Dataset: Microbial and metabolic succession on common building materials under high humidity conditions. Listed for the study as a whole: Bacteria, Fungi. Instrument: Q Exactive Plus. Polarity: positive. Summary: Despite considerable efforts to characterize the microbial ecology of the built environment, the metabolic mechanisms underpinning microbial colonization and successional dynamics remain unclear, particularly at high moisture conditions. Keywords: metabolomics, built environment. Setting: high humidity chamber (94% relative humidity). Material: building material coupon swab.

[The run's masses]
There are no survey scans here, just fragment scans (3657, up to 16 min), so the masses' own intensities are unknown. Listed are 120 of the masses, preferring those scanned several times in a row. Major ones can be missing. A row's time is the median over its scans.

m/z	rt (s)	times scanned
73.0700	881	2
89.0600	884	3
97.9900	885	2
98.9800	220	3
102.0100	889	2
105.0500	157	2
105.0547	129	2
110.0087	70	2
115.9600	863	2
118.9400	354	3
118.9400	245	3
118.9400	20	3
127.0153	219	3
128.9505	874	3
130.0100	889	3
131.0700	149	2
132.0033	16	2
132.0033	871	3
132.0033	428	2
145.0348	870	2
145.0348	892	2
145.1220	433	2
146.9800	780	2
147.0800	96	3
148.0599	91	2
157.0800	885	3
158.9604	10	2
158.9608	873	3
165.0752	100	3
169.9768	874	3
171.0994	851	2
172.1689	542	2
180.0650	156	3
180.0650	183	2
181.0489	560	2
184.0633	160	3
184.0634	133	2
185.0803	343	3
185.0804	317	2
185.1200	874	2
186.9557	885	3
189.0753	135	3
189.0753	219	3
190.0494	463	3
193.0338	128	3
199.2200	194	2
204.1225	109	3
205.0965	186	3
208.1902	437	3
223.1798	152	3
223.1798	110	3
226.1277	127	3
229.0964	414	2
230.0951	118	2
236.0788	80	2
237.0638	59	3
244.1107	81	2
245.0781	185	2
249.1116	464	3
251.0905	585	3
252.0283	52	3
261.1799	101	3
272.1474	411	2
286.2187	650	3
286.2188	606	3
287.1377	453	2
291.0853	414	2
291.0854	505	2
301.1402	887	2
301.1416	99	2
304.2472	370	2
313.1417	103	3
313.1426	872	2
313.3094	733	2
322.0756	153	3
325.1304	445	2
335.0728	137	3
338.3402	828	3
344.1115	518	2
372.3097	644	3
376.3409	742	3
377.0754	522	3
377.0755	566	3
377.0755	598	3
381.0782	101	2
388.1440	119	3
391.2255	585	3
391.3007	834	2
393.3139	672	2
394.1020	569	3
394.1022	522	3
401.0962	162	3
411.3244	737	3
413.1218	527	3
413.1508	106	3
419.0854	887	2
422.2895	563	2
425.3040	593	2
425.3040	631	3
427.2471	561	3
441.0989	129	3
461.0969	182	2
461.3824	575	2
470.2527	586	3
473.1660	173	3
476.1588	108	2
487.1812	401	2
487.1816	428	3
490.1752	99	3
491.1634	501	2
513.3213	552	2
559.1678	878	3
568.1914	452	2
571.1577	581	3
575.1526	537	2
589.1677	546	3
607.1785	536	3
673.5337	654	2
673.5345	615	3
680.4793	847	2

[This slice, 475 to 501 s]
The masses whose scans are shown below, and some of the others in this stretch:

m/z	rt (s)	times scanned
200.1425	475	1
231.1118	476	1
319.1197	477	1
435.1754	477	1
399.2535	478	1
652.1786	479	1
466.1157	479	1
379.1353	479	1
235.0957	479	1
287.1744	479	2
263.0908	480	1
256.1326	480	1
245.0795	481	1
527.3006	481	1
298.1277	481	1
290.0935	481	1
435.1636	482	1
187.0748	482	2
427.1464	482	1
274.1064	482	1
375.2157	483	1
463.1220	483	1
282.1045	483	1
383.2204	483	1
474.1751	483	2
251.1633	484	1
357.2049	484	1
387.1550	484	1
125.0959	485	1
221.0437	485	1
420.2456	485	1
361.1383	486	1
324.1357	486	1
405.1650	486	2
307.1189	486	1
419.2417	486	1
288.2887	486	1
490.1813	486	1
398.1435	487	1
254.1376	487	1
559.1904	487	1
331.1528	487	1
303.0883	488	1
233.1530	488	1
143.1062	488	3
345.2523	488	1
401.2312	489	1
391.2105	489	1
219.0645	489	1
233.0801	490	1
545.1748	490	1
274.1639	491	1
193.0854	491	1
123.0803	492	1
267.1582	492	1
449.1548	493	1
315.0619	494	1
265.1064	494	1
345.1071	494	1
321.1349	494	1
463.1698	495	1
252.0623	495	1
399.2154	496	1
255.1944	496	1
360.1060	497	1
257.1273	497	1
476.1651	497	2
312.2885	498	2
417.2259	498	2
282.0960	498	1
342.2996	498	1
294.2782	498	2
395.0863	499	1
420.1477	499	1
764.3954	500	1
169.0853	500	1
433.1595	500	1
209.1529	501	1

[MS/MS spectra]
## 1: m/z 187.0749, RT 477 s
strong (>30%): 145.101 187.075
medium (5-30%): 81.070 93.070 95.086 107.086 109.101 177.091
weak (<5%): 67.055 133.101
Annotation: Ion formula probably C12H11O2+.

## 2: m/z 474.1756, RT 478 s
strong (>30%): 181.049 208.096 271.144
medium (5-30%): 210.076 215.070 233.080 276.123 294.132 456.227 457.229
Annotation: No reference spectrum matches. Formula: undetermined.

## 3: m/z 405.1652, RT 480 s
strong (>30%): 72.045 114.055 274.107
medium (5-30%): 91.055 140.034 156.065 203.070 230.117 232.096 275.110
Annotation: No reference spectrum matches. Ranked ion formulas (unconfirmed): C20H25N2O7+, score 0.25. Fragments with one fitting formula: 140.034 C6H6NO3+, 114.055 C5H8NO2+, 91.055 C7H7+, 72.045 C3H6NO+.

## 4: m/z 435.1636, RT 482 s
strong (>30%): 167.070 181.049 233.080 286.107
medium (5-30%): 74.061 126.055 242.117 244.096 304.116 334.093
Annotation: Ion formula probably C22H27O9+. Another ion of the same compound would help confirm this.
Assigned peaks: m/z 167.070 C9H11O3+; m/z 181.049 C9H9O4+; m/z 233.080 C13H13O4+; m/z 304.116 C13H20O8+•

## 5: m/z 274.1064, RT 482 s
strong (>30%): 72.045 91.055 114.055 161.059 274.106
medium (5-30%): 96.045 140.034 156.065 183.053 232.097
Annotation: The ion is C15H16NO4+.
Assigned peaks: m/z 72.045 C3H6NO+; m/z 91.055 C7H7+ (C8H9NO4 lost); m/z 96.045 C5H6NO+ (C10H10O3 lost); m/z 114.055 C5H8NO2+ (C10H8O2 lost); m/z 140.034 C6H6NO3+ (C9H10O lost); m/z 156.065 C7H10NO3+ (C8H6O lost); m/z 161.059 C10H9O2+ (C5H7NO2 lost); m/z 232.097 C13H14NO3+ (C2H2O lost); m/z 274.106 C15H16NO4+ precursor

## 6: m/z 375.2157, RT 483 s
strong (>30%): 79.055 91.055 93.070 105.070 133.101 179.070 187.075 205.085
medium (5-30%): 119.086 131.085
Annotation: C22H31O5+; most likely C22H30O5 as [M+H]+. No structure assigned.
Assigned peaks: m/z 79.055 C6H7+; m/z 91.055 C7H7+; m/z 93.070 C7H9+; m/z 105.070 C8H9+; m/z 119.086 C9H11+; m/z 131.085 C10H11+; m/z 133.101 C10H13+; m/z 179.070 C10H11O3+ (C12H20O2 lost); m/z 187.075 C12H11O2+ (C10H20O3 lost); m/z 205.085 C12H13O3+ (C10H18O2 lost)

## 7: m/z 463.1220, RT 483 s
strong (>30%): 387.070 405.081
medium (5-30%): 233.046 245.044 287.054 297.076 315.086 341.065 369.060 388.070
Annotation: The ion is C22H23O11+.
Assigned peaks: m/z 245.044 C13H9O5+; m/z 287.054 C15H11O6+ (C7H12O5 lost); m/z 297.076 C17H13O5+ (C5H10O6 lost); m/z 315.086 C17H15O6+ (C5H8O5 lost); m/z 341.065 C18H13O7+ (C4H10O4 lost); m/z 369.060 C19H13O8+; m/z 387.070 C19H15O9+ (C3H8O2 lost); m/z 405.081 C19H17O10+ (C3H6O lost)

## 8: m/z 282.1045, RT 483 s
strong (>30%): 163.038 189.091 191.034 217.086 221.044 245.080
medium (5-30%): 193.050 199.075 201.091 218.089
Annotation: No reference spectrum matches. Formula: undetermined.

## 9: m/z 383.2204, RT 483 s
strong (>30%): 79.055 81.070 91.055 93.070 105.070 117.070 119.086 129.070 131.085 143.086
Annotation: The ion is C24H31O4+.
Assigned peaks: m/z 79.055 C6H7+; m/z 81.070 C6H9+; m/z 91.055 C7H7+; m/z 93.070 C7H9+; m/z 105.070 C8H9+; m/z 117.070 C9H9+; m/z 119.086 C9H11+; m/z 129.070 C10H9+; m/z 131.085 C10H11+; m/z 143.086 C11H11+

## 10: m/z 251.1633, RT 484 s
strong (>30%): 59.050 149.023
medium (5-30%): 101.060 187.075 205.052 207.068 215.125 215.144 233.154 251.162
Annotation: C15H23O3+; most likely C15H22O3 as [M+H]+. No structure assigned. Some main peaks are unassigned, so the spectrum may be mixed.

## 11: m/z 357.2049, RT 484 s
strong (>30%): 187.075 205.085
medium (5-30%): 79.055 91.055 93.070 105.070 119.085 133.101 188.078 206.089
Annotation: The ion is C22H29O4+.
Assigned peaks: m/z 79.055 C6H7+; m/z 91.055 C7H7+; m/z 93.070 C7H9+; m/z 105.070 C8H9+; m/z 119.085 C9H11+; m/z 133.101 C10H13+; m/z 187.075 C12H11O2+ (C10H18O2 lost); m/z 205.085 C12H13O3+ (C10H16O lost)

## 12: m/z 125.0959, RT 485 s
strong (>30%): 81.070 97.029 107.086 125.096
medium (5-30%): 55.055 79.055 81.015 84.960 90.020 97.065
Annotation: The ion is C8H13O+.
Assigned peaks: m/z 55.055 C4H7+ (C4H6O lost); m/z 79.055 C6H7+ (C2H6O lost); m/z 81.070 C6H9+ (C2H4O lost); m/z 97.065 C6H9O+ (C2H4 lost); m/z 107.086 C8H11+ (H2O lost); m/z 125.096 C8H13O+ precursor
Candidates for C8H12O [M+H]+, with the chance of each: 2,3-Dimethyl-2-cyclohexen-1-one, CC1=C(C)C(=O)CCC1 (0.07); 5-ethyl-4-methylcyclopent-2-en-1-one, CCC1C(=O)C=CC1C (0.07); 1-(3-methylcyclopenten-1-yl)ethanone, CC(=O)C1=CC(C)CC1 (0.04); 6-methylcyclohex-2-ene-1-carbaldehyde, CC1CCC=CC1C=O (0.04); other (0.78)

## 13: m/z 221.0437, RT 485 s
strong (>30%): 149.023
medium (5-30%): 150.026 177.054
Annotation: The ion is C11H9O5+.
Assigned peaks: m/z 149.023 C8H5O3+ (C3H4O2 lost); m/z 177.054 C10H9O3+ (CO2 lost)

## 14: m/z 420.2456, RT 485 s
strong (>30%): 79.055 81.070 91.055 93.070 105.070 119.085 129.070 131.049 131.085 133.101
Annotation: Ion formula probably C24H35O6+. The selected precursor is its M+1 isotope peak.

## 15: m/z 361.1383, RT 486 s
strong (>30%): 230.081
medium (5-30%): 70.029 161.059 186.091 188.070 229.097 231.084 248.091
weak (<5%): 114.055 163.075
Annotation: Ion formula probably C18H21N2O6+.
Assigned peaks: m/z 70.029 C3H4NO+; m/z 114.055 C5H8NO2+; m/z 161.059 C10H9O2+; m/z 186.091 C12H12NO+ (C6H9NO5 lost); m/z 188.070 C11H10NO2+ (C7H11NO4 lost); m/z 229.097 C13H13N2O2+ (C5H8O4 lost); m/z 230.081 C13H12NO3+ (C5H9NO3 lost); m/z 248.091 C13H14NO4+ (C5H7NO2 lost)

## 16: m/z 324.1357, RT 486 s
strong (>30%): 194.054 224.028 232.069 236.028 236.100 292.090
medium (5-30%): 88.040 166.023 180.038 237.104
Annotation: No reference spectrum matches. Formula: undetermined. Fragments with one fitting formula: 88.040 C3H6NO2+.

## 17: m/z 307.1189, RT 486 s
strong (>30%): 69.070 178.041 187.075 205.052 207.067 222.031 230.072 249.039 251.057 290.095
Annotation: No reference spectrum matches. Ranked ion formulas (unconfirmed): C16H20ClN2O2+, score 0.85. If right, neutral C16H19ClN2O2, [M+H]+. If C16H20ClN2O2+: fragments: 290.095 C16H17ClNO2+, 251.057 C12H12ClN2O2+, 230.072 C14H13ClN+, 222.031 C11H9ClNO2+, 207.067 C11H12ClN2+, 205.052 C11H10ClN2+, 187.075 C12H11O2+, 178.041 C10H9ClN+, 69.070 C5H9+. Mass differences fit C4H8 to 251.057.

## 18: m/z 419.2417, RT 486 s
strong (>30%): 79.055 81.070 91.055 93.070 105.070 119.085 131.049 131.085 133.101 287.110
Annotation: The ion is C24H35O6+.
Assigned peaks: m/z 79.055 C6H7+; m/z 81.070 C6H9+; m/z 91.055 C7H7+; m/z 93.070 C7H9+; m/z 105.070 C8H9+; m/z 119.085 C9H11+; m/z 131.049 C9H7O+; m/z 131.085 C10H11+; m/z 133.101 C10H13+

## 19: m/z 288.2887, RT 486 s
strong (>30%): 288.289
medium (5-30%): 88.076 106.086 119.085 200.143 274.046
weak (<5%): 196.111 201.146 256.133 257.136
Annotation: The ion is C17H38NO2+.

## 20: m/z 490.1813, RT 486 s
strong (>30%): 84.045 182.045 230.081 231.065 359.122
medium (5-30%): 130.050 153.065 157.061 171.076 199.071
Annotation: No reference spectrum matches. Formula: undetermined. Fragments with one fitting formula: 171.076 C7H11N2O3+, 157.061 C6H9N2O3+, 130.050 C5H8NO3+, 84.045 C4H6NO+. Possible markers: 84.045 (glutamate or glutamine fragment).

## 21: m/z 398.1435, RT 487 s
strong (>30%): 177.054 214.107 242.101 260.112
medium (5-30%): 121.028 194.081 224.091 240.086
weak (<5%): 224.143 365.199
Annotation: C18H24NO9+; most likely C18H23NO9 as [M+H]+. No structure assigned.
Assigned peaks: m/z 121.028 C7H5O2+; m/z 177.054 C10H9O3+; m/z 194.081 C10H12NO3+; m/z 214.107 C10H16NO4+ (C8H8O5 lost); m/z 224.091 C11H14NO4+ (C7H10O5 lost); m/z 224.143 C16H18N+ (C2H6O9 lost); m/z 240.086 C11H14NO5+ (C7H10O4 lost); m/z 242.101 C11H16NO5+ (C7H8O4 lost); m/z 260.112 C11H18NO6+ (C7H6O3 lost)

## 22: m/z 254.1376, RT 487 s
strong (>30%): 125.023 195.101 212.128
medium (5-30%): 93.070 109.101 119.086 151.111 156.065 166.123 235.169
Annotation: Formula C13H19NO4, ion [M+H]+. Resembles N-[1-(4-methoxy-6-oxopyran-2-yl)-2-methylbutyl]acetamide (CCC(C)C(NC(C)=O)c1cc(OC)cc(=O)o1) but not peak for peak; possibly an isomer.
Assigned peaks: m/z 125.023 C6H5O3+ (C7H15NO lost); m/z 151.111 C10H15O+ (C3H5NO3 lost); m/z 156.065 C7H10NO3+ (C6H10O lost); m/z 166.123 C10H16NO+ (C3H4O3 lost); m/z 195.101 C11H15O3+ (C2H5NO lost); m/z 212.128 C11H18NO3+ (C2H2O lost)

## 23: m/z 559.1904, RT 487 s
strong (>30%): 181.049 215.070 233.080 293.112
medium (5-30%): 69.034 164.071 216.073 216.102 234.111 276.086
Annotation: Ion formula probably C27H31N2O11+.
Assigned peaks: m/z 69.034 C4H5O+; m/z 164.071 C9H10NO2+; m/z 181.049 C9H9O4+; m/z 215.070 C13H11O3+; m/z 216.102 C13H14NO2+; m/z 233.080 C13H13O4+; m/z 234.111 C13H16NO3+; m/z 276.086 C14H14NO5+; m/z 293.112 C14H17N2O5+

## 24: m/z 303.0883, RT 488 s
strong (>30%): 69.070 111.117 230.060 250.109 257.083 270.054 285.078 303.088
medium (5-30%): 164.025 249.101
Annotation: C16H16ClN2O2+; most likely C16H15ClN2O2 as [M+H]+. No structure assigned.
Assigned peaks: m/z 69.070 C5H9+; m/z 164.025 C9H7ClN+ (C7H9NO2 lost); m/z 230.060 C13H11ClN2+•; m/z 249.101 C16H13N2O+; m/z 250.109 C16H14N2O+•; m/z 257.083 C15H14ClN2+ (CH2O2 lost); m/z 270.054 C15H11ClN2O+•; m/z 285.078 C16H14ClN2O+ (H2O lost); m/z 303.088 C16H16ClN2O2+ precursor
Candidates for C16H15ClN2O2 [M+H]+, with the chance of each: 8-Chlororugulovasine A, CNC1Cc2c[nH]c3c(Cl)ccc(c23)C12C=C(C)C(=O)O2 (0.49); other (0.51)

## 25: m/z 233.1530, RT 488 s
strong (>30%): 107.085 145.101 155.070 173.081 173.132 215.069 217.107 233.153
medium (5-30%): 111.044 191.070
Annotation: Comes out with scan 10, and the two masses fit one molecule, C15H22O3, as [M+H]+ there and [M+H-H2O]+ here. So this ion is probably C15H21O2+.

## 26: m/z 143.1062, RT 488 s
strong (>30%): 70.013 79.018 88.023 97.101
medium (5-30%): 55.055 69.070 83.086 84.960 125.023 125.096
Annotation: C8H15O2+; most likely C8H14O2 as [M+H]+. No structure assigned. Some main peaks are unassigned, so the spectrum may be mixed.

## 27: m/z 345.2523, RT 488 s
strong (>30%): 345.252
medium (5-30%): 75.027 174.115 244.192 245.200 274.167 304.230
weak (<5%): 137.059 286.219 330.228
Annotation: C21H33N2O2+; most likely C21H32N2O2 as [M+H]+. No structure assigned.
Assigned peaks: m/z 137.059 C8H9O2+; m/z 174.115 C11H14N2+•; m/z 244.192 C16H24N2+•; m/z 245.200 C16H25N2+ (C5H8O2 lost); m/z 274.167 C16H22N2O2+•; m/z 330.228 C20H30N2O2+•; m/z 345.252 C21H33N2O2+ precursor

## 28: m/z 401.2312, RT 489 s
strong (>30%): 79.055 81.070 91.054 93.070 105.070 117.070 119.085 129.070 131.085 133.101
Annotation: C24H33O5+; most likely C24H32O5 as [M+H]+. No structure assigned.
Assigned peaks: m/z 79.055 C6H7+; m/z 81.070 C6H9+; m/z 91.054 C7H7+; m/z 93.070 C7H9+; m/z 105.070 C8H9+; m/z 117.070 C9H9+; m/z 119.085 C9H11+; m/z 129.070 C10H9+; m/z 131.085 C10H11+; m/z 133.101 C10H13+

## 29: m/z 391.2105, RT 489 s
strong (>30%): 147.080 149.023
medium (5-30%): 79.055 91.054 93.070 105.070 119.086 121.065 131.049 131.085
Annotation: C22H31O6+; most likely C22H30O6 as [M+H]+. No structure assigned.
Assigned peaks: m/z 79.055 C6H7+; m/z 91.054 C7H7+; m/z 93.070 C7H9+; m/z 105.070 C8H9+; m/z 119.086 C9H11+; m/z 121.065 C8H9O+; m/z 131.049 C9H7O+; m/z 131.085 C10H11+; m/z 147.080 C10H11O+; m/z 149.023 C8H5O3+
Candidates for C22H30O6 [M+H]+, with the chance of each: denticulatolide, C=C1C(=O)OC2C=C(C)CCC(OC(C)=O)C3(C)CCC(OO3)C(C)=CCC12 (0.31); other (0.69)

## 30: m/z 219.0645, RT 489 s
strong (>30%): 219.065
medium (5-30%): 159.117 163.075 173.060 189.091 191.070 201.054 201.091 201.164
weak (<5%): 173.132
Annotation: C12H11O4+; most likely C12H10O4 as [M+H]+. No structure assigned.
Assigned peaks: m/z 163.075 C10H11O2+ (C2O2 lost); m/z 173.060 C11H9O2+ (CH2O2 lost); m/z 191.070 C11H11O3+ (CO lost); m/z 201.054 C12H9O3+ (H2O lost); m/z 219.065 C12H11O4+ precursor
Candidates for C12H10O4 [M+H]+, with the chance of each: Orthosporinin, CC=Cc1cc2cc(O)cc(O)c2c(=O)o1 (0.21); other (0.79)

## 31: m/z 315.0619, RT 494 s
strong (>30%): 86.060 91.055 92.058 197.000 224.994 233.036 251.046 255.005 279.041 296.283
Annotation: Ion formula probably C14H16ClO6+.
Assigned peaks: m/z 91.055 C7H7+; m/z 197.000 C9H6ClO3+ (C5H10O3 lost); m/z 224.994 C10H6ClO4+ (C4H10O2 lost); m/z 233.036 C13H10ClO2+; m/z 251.046 C13H12ClO3+ (CH2O2 + H2O lost); m/z 255.005 C11H8ClO5+ (C3H8O lost); m/z 279.041 C14H12ClO4+ (2 H2O lost)
Candidates for C14H15ClO6 [M+H]+, with the chance of each: CC(O)CC(O)Cc1cc2c(Cl)c(O)cc(O)c2c(=O)o1 (0.21); CC(O)CC(O)Cc1cc2cc(O)c(Cl)c(O)c2c(=O)o1 (in silico) (0.03); other (0.76)

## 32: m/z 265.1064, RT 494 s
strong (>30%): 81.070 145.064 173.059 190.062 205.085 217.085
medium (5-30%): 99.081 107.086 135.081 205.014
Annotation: The ion is C14H17O5+.
Assigned peaks: m/z 81.070 C6H9+ (C8H8O5 lost); m/z 99.081 C6H11O+ (C8H6O4 lost); m/z 107.086 C8H11+ (C6H6O5 lost); m/z 135.081 C9H11O+ (C5H6O4 lost); m/z 145.064 C10H9O+ (C4H8O4 lost); m/z 173.059 C11H9O2+ (C3H8O3 lost); m/z 190.062 C11H10O3+•; m/z 205.085 C12H13O3+ (C2H4O2 lost); m/z 217.085 C13H13O3+ (CH4O2 lost)

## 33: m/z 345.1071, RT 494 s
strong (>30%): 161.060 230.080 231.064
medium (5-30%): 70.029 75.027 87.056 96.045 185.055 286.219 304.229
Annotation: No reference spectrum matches. Ranked ion formulas (unconfirmed): C17H17N2O6+, score 0.59. If right, neutral C17H16N2O6, [M+H]+. If C17H17N2O6+: fragments: 231.064 C13H11O4+, 230.080 C13H12NO3+, 185.055 C7H9N2O4+, 161.060 C10H9O2+, 96.045 C5H6NO+, 87.056 C3H7N2O+, 70.029 C3H4NO+.

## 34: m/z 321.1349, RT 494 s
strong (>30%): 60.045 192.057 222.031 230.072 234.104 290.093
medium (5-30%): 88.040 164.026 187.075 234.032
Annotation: C17H22ClN2O2+; most likely C17H21ClN2O2 as [M+H]+. No structure assigned.
Assigned peaks: m/z 60.045 C2H6NO+; m/z 88.040 C3H6NO2+; m/z 164.026 C9H7ClN+ (C8H15NO2 lost); m/z 187.075 C12H11O2+ (C5H11ClN2 lost); m/z 192.057 C11H11ClN+ (C6H11NO2 lost); m/z 222.031 C11H9ClNO2+ (C6H13N lost); m/z 230.072 C14H13ClN+ (C3H9NO2 lost); m/z 234.032 C12H9ClNO2+ (C5H13N lost); m/z 234.104 C14H17ClN+ (C3H5NO2 lost); m/z 290.093 C16H17ClNO2+ (CH5N lost)

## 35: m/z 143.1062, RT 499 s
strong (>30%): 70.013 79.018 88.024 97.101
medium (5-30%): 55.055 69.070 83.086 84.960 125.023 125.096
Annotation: C8H15O2+; most likely C8H14O2 as [M+H]+. No structure assigned. Some main peaks are unassigned, so the spectrum may be mixed.

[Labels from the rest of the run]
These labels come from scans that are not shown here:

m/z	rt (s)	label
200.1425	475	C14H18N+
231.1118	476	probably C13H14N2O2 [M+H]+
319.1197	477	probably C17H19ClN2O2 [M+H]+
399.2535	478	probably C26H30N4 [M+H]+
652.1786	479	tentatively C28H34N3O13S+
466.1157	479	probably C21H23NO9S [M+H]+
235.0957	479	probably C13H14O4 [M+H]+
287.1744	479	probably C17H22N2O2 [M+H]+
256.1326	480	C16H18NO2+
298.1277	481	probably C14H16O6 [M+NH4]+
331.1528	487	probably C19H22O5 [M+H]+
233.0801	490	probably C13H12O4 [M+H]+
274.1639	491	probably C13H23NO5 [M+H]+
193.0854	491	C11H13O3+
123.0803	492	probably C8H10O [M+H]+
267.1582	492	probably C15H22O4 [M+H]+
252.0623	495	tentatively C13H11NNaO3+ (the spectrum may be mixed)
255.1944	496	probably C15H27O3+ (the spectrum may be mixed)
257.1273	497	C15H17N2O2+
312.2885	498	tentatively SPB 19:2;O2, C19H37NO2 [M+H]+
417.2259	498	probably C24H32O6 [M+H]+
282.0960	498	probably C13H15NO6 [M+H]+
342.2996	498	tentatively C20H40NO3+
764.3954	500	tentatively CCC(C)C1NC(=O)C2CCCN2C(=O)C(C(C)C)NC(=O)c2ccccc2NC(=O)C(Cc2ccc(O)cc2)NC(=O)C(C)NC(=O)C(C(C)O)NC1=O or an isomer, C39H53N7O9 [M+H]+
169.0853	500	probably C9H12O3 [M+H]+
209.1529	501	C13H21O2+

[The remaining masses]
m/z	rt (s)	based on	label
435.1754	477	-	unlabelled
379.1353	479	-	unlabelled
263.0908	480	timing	probably [M+H-H2O]+ of the molecule that gives 298.1277 (C14H16O6)
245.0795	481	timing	probably [M+H-2H2O]+ of the molecule that gives 298.1277 (C14H16O6)
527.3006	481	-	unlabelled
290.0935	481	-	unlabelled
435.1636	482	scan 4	tentatively C22H27O9+
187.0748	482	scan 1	tentatively C12H11O2+
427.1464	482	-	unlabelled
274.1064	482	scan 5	C15H16NO4+
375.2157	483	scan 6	probably C22H30O5 [M+H]+
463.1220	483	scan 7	C22H23O11+
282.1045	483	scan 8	unlabelled
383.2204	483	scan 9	C24H31O4+
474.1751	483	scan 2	unlabelled
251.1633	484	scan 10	probably C15H22O3 [M+H]+ (the spectrum may be mixed)
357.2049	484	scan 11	C22H29O4+
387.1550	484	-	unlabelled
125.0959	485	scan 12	C8H13O+
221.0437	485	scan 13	C11H9O5+
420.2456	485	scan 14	perhaps an isotope peak of C24H35O6+
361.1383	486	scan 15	tentatively C18H21N2O6+
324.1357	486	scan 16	unlabelled
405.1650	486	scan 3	unlabelled
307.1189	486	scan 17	unlabelled
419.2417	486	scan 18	C24H35O6+
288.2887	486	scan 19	probably C17H38NO2+
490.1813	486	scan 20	unlabelled
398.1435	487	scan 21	probably C18H23NO9 [M+H]+
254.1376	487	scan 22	tentatively N-[1-(4-methoxy-6-oxopyran-2-yl)-2-methylbutyl]acetamide or an isomer, C13H19NO4 [M+H]+
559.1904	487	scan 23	tentatively C27H31N2O11+
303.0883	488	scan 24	probably C16H15ClN2O2 [M+H]+
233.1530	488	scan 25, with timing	probably [M+H-H2O]+ of the molecule that gives 251.1633 (C15H22O3)
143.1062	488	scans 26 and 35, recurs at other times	probably C8H14O2 [M+H]+ (the spectrum may be mixed) (perhaps background, or a peak's tail)
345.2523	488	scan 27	probably C21H32N2O2 [M+H]+
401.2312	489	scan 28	probably C24H32O5 [M+H]+
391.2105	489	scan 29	probably C22H30O6 [M+H]+
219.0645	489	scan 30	probably C12H10O4 [M+H]+
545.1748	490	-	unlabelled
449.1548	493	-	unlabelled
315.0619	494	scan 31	tentatively C14H16ClO6+
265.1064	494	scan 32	C14H17O5+
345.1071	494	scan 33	unlabelled
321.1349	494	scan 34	probably C17H21ClN2O2 [M+H]+
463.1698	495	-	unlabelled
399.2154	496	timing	probably [M+H-H2O]+ of the molecule that gives 417.2259 (C24H32O6)
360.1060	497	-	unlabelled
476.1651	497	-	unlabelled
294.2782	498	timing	probably [M+H-H2O]+ of the molecule that gives 312.2885 (tentatively SPB 19:2;O2)
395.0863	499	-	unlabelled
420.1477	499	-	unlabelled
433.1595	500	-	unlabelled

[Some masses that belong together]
- At 481 s, 3 masses probably come from one molecule, C14H16O6: 298.1277 [M+NH4]+, 263.0908 [M+H-H2O]+ and 245.0795 [M+H-2H2O]+.
- At 484 s, 2 masses probably come from one molecule, C15H22O3: 251.1633 [M+H]+ and 233.1530 [M+H-H2O]+.
- At 498 s, 2 masses probably come from one molecule, tentatively SPB 19:2;O2 (C19H37NO2): 312.2885 [M+H]+ and 294.2782 [M+H-H2O]+.
- At 498 s, 2 masses probably come from one molecule, C24H32O6: 417.2259 [M+H]+ and 399.2154 [M+H-H2O]+.